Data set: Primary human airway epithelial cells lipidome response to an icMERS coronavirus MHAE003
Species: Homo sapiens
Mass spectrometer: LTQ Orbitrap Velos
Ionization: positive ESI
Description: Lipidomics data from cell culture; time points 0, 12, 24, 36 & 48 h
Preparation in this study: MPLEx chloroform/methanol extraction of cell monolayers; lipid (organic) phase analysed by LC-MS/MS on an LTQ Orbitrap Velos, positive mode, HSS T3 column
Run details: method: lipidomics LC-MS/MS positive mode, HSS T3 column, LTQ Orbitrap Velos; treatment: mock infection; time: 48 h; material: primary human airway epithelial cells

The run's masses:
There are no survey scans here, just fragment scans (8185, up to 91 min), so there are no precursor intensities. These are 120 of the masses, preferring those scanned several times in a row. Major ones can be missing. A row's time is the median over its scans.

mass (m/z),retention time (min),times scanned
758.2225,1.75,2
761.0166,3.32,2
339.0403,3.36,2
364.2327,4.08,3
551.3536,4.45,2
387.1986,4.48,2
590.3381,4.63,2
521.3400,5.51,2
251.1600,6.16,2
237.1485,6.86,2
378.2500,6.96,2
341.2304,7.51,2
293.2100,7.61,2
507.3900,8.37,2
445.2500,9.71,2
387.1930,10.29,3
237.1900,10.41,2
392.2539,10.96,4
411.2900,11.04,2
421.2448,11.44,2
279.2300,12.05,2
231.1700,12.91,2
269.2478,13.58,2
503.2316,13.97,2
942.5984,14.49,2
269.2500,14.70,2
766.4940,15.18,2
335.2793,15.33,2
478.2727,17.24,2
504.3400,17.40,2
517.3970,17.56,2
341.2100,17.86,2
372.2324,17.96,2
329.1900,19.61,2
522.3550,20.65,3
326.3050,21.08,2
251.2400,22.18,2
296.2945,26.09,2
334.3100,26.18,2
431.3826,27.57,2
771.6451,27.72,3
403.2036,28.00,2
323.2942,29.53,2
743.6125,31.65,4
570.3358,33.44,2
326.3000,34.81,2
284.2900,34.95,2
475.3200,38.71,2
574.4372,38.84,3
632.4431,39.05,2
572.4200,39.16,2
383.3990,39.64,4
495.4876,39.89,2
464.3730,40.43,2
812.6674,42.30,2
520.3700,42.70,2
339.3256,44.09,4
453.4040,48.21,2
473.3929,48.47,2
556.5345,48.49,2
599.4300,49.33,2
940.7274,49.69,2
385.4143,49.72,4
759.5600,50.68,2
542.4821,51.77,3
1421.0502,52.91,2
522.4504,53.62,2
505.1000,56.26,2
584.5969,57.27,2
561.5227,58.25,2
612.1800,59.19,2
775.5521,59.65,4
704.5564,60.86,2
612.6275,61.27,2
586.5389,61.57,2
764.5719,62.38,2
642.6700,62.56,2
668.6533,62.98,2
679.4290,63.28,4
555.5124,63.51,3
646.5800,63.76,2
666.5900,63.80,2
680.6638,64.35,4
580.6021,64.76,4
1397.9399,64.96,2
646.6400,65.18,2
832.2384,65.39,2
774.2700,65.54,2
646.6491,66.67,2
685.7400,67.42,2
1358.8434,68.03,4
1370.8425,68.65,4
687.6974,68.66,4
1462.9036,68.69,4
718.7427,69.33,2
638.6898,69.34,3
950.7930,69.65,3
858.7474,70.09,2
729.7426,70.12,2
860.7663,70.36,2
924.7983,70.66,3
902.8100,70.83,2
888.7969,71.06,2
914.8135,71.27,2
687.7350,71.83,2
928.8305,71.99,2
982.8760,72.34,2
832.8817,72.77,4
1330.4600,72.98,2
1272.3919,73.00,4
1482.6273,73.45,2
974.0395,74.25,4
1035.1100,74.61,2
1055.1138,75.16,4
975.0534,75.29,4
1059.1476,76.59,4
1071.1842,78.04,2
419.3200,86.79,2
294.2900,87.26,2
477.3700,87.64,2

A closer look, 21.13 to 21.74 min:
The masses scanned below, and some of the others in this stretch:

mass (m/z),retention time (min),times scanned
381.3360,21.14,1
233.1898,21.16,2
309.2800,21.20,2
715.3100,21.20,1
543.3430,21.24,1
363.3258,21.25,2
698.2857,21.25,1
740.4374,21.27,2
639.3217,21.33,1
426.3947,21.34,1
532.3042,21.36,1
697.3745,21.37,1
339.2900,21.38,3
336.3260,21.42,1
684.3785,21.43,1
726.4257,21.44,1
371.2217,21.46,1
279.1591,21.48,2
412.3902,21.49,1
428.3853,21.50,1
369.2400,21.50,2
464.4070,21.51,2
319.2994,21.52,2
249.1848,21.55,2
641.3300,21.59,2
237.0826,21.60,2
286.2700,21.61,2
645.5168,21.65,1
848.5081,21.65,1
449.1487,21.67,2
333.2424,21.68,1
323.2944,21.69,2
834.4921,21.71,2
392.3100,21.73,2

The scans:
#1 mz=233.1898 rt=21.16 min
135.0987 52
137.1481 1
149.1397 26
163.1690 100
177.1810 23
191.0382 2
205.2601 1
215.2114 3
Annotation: Composition C16H25O+; not identified further. A better scan would help confirm this. Some main peaks are unassigned, so the spectrum may be mixed.

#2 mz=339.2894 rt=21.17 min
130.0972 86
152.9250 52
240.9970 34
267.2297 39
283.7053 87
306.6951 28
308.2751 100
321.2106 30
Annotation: Tentative composition C21H39O3+. A better scan would help confirm this. Some main peaks are unassigned, so the spectrum may be mixed.

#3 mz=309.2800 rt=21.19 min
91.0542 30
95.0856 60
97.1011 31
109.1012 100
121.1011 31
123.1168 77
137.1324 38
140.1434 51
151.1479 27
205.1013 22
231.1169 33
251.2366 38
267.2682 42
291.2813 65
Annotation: Fragments with one fitting formula: 151.1479 C11H19+, 137.1324 C10H17+, 123.1168 C9H15+, 121.1011 C9H13+, 109.1012 C8H13+, 97.1011 C7H13+, 95.0856 C7H11+, 91.0542 C7H7+.

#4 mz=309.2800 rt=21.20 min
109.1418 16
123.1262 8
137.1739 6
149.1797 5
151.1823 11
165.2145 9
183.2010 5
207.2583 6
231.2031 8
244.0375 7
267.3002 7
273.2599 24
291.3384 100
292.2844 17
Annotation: Composition C20H37O2+; not identified further. A better scan would help confirm this. Some main peaks are unassigned, so the spectrum may be mixed.

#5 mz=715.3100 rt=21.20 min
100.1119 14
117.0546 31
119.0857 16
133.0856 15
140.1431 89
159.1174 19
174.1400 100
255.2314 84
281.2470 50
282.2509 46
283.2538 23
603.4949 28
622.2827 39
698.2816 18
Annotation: Losses from the precursor: NH3 to 698.2816. Fragments with one fitting formula: 159.1174 C12H15+, 140.1431 C9H18N+, 119.0857 C9H11+, 117.0546 C5H9O3+, 100.1119 C6H14N+.

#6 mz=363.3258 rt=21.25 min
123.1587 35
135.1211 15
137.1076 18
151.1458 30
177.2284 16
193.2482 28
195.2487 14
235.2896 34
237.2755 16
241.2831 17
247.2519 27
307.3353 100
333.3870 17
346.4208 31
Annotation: Tentative composition C24H43O2+. A better scan would help confirm this. Some main peaks are unassigned, so the spectrum may be mixed.

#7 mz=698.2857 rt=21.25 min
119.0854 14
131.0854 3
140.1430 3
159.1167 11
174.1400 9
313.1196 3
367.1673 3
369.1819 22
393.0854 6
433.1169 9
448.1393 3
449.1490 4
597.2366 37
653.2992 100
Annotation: Fragments with one fitting formula: 159.1167 C12H15+, 119.0854 C9H11+.

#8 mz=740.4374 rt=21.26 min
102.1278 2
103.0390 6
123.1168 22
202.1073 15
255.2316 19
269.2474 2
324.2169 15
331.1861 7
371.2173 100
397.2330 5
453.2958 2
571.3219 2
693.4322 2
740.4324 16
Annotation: Fragments with one fitting formula: 123.1168 C9H15+, 103.0390 C4H7O3+.

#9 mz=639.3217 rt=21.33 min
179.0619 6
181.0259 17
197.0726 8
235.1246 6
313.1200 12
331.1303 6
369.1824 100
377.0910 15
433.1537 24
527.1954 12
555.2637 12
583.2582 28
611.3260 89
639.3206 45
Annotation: Losses from the precursor: CO to 611.3260, C4H8 to 583.2582.

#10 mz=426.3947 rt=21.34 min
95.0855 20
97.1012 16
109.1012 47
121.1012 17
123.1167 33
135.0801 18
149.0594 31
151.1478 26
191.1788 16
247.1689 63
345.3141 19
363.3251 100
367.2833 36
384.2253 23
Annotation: Tentative composition C26H52NO3+. A better scan would help confirm this.
Peak formulas, by exact mass: 95.0855 C7H11+; 97.1012 C7H13+; 109.1012 C8H13+; 121.1012 C9H13+; 123.1167 C9H15+; 135.0801 C9H11O+; 151.1478 C11H19+; 191.1788 C14H23+; 345.3141 C24H41O+; 363.3251 C24H43O2+

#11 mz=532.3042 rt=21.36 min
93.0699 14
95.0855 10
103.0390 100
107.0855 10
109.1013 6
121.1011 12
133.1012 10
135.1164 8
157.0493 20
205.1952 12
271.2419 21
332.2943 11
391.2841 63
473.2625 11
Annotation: Likely formula C26H46NO8P ([M+H]+, ion C26H47NO8P+).
Peak formulas, by exact mass: 93.0699 C7H9+; 95.0855 C7H11+; 103.0390 C4H7O3+; 107.0855 C8H11+; 109.1013 C8H13+; 121.1011 C9H13+; 133.1012 C10H13+; 135.1164 C10H15+; 157.0493 C7H9O4+; 205.1952 C15H25+; 271.2419 C20H31+; 332.2943 C22H38NO+; 391.2841 C24H39O4+

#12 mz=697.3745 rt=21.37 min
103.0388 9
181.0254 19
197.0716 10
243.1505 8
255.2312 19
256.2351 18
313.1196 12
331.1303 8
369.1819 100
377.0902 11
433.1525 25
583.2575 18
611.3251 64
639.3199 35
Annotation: Fragments with one fitting formula: 103.0388 C4H7O3+.

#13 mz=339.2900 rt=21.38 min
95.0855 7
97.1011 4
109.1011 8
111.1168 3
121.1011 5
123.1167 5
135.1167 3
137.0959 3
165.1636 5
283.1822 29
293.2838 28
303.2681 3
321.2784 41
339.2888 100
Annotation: Likely formula C21H38O3 ([M+H]+, ion C21H39O3+).
Peak formulas, by exact mass: 95.0855 C7H11+; 97.1011 C7H13+; 109.1011 C8H13+; 111.1168 C8H15+; 121.1011 C9H13+; 123.1167 C9H15+; 135.1167 C10H15+; 137.0959 C9H13O+; 165.1636 C12H21+; 293.2838 C20H37O+ (loss of CH2O2); 303.2681 C21H35O+ (loss of 2 H2O); 321.2784 C21H37O2+ (loss of H2O); 339.2888 C21H39O3+ (precursor)

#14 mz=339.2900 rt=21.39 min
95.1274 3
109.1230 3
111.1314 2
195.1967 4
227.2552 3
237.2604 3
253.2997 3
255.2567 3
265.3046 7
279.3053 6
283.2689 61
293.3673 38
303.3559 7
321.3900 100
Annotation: Composition C21H39O3+; not identified further. A better scan would help confirm this. Some main peaks are unassigned, so the spectrum may be mixed.

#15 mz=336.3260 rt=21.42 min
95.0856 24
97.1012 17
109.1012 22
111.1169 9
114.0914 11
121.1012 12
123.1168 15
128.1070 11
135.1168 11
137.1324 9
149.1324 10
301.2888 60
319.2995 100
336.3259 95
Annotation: A weak lead: FA 22:2 amide, C22H41NO, [M+H]+.
Peak formulas, by exact mass: 95.0856 C7H11+; 97.1012 C7H13+; 109.1012 C8H13+; 111.1169 C8H15+; 114.0914 C6H12NO+; 121.1012 C9H13+; 123.1168 C9H15+; 128.1070 C7H14NO+; 135.1168 C10H15+; 137.1324 C10H17+; 149.1324 C11H17+; 301.2888 C22H37+ (loss of H2O + NH3); 319.2995 C22H39O+ (loss of NH3); 336.3259 C22H42NO+ (precursor)

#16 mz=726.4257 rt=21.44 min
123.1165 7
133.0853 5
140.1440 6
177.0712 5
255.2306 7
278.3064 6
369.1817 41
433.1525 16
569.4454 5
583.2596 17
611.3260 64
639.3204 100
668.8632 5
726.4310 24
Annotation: Fragments with one fitting formula: 140.1440 C9H18N+, 123.1165 C9H15+.

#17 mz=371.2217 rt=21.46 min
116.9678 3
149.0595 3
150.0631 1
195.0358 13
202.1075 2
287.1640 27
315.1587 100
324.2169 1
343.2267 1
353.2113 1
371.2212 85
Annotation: Tentative composition C23H31O4+.
Peak formulas, by exact mass: 287.1640 C18H23O3+ (loss of C5H8O); 315.1587 C19H23O4+ (loss of C4H8); 371.2212 C23H31O4+ (precursor)

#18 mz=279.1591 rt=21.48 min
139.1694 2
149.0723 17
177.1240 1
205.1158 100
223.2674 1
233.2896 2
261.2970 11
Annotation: Composition C16H23O4+; not identified further. A better scan would help confirm this. Some main peaks are unassigned, so the spectrum may be mixed.

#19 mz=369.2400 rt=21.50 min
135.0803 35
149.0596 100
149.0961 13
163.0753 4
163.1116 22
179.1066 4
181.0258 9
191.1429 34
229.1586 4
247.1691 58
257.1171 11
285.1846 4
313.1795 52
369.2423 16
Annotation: Likely formula C24H32O3 ([M+H]+, ion C24H33O3+).
Peak formulas, by exact mass: 135.0803 C9H11O+; 149.0596 C9H9O2+; 149.0961 C10H13O+; 163.0753 C10H11O2+; 163.1116 C11H15O+; 179.1066 C11H15O2+; 191.1429 C13H19O+; 229.1586 C16H21O+; 247.1691 C16H23O2+; 257.1171 C16H17O3+; 313.1795 C20H25O3+ (loss of C4H8); 369.2423 C24H33O3+ (precursor)

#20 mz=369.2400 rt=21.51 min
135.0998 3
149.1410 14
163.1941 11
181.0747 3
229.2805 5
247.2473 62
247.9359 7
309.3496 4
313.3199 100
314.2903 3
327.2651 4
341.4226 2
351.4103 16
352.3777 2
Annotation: Composition C24H33O3+; not identified further. A better scan would help confirm this. Some main peaks are unassigned, so the spectrum may be mixed.

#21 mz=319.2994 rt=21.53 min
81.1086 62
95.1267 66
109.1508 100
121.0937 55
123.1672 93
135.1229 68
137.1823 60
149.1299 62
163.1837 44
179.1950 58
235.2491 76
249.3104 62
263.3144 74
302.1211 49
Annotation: Composition C22H39O+; not identified further. A better scan would help confirm this. Some main peaks are unassigned, so the spectrum may be mixed.

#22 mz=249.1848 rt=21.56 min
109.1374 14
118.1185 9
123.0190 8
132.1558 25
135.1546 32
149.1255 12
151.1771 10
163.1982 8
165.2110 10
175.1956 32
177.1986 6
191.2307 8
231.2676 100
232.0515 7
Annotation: Composition C16H25O2+; not identified further. A better scan would help confirm this. Some main peaks are unassigned, so the spectrum may be mixed.

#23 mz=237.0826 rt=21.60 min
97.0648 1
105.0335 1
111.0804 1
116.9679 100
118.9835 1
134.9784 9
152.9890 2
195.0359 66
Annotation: Likely inorganic or metal-containing ion.

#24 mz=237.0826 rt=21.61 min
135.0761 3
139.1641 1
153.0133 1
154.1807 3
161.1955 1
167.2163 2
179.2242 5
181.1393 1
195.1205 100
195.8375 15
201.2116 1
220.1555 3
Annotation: Likely inorganic or metal-containing ion. A better scan would help confirm this.

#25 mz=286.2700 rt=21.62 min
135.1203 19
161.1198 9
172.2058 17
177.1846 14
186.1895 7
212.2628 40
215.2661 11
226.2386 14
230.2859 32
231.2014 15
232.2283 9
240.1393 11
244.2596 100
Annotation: Losses from the precursor: C2H2O to 244.2596.

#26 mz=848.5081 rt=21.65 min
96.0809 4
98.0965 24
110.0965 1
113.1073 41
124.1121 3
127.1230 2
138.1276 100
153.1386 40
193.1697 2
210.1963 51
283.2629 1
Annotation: Fragments with one fitting formula: 153.1386 C9H17N2+, 138.1276 C9H16N+, 113.1073 C6H13N2+, 98.0965 C6H12N+.

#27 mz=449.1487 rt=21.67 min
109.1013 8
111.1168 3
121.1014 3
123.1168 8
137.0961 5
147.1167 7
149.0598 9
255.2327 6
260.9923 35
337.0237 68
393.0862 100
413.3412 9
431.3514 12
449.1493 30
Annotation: Tentative composition C19H31O8P2+. A better scan would help confirm this.
Peak formulas, by exact mass: 109.1013 C8H13+; 123.1168 C9H15+; 137.0961 C9H13O+; 147.1167 C11H15+; 149.0598 C9H9O2+; 255.2327 C16H31O2+; 260.9923 C5H11O8P2+; 337.0237 C11H15O8P2+; 393.0862 C15H23O8P2+ (loss of C4H8); 449.1493 C19H31O8P2+ (precursor)
Ranked candidates for C19H30O8P2 [M+H]+: CC(C)(C)c1ccc(OP2(=O)OCC3(COP(=O)(O)OC3)CO2)c(C(C)(C)C)c1: 0.28; other: 0.72

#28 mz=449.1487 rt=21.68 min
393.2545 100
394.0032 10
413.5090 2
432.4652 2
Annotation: Tentative composition C19H31O8P2+. A better scan would help confirm this. Some main peaks are unassigned, so the spectrum may be mixed.

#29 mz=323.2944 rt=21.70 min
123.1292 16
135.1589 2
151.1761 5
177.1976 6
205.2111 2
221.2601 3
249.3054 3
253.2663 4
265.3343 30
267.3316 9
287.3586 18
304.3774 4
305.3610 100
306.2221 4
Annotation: Composition C21H39O2+; not identified further. A better scan would help confirm this. Some main peaks are unassigned, so the spectrum may be mixed.

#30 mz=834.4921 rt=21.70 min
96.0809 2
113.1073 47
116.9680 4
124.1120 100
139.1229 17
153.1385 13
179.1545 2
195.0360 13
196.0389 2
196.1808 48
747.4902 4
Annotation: Fragments with one fitting formula: 153.1385 C9H17N2+, 139.1229 C8H15N2+, 124.1120 C8H14N+, 113.1073 C6H13N2+.

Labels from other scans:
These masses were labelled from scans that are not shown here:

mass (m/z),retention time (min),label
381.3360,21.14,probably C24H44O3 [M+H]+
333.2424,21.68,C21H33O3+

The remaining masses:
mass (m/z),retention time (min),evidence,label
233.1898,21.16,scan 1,probably C16H25O+ (the spectrum may be mixed)
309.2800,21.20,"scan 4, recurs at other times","probably C20H37O2+ (the spectrum may be mixed) (perhaps background, or a peak's tail)"
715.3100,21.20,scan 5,no label
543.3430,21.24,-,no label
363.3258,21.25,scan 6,tentatively C24H43O2+ (the spectrum may be mixed)
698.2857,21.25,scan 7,no label
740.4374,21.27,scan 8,no label
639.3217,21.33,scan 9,no label
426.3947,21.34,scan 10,tentatively C26H52NO3+
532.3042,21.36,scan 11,probably C26H46NO8P [M+H]+
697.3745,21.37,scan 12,no label
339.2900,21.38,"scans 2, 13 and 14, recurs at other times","probably C21H38O3 [M+H]+ (perhaps background, or a peak's tail)"
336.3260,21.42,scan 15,"tentatively FA 22:2 amide, C22H41NO [M+H]+, usually a lab contaminant"
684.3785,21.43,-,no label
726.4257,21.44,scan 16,no label
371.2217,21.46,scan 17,tentatively C23H31O4+
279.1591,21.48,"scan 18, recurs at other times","probably C16H23O4+ (the spectrum may be mixed) (perhaps background, or a peak's tail)"
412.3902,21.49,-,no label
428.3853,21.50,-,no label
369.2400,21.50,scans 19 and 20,probably C24H32O3 [M+H]+
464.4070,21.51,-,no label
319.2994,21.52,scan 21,probably C22H39O+ (the spectrum may be mixed)
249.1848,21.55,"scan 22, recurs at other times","probably C16H25O2+ (the spectrum may be mixed) (perhaps background, or a peak's tail)"
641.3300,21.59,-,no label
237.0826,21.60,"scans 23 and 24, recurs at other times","probably an inorganic or metal-containing ion (perhaps background, or a peak's tail)"
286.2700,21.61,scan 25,no label
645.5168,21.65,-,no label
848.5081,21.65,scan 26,no label
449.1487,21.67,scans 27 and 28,tentatively C19H31O8P2+
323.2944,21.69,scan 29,probably C21H39O2+ (the spectrum may be mixed)
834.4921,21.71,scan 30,no label
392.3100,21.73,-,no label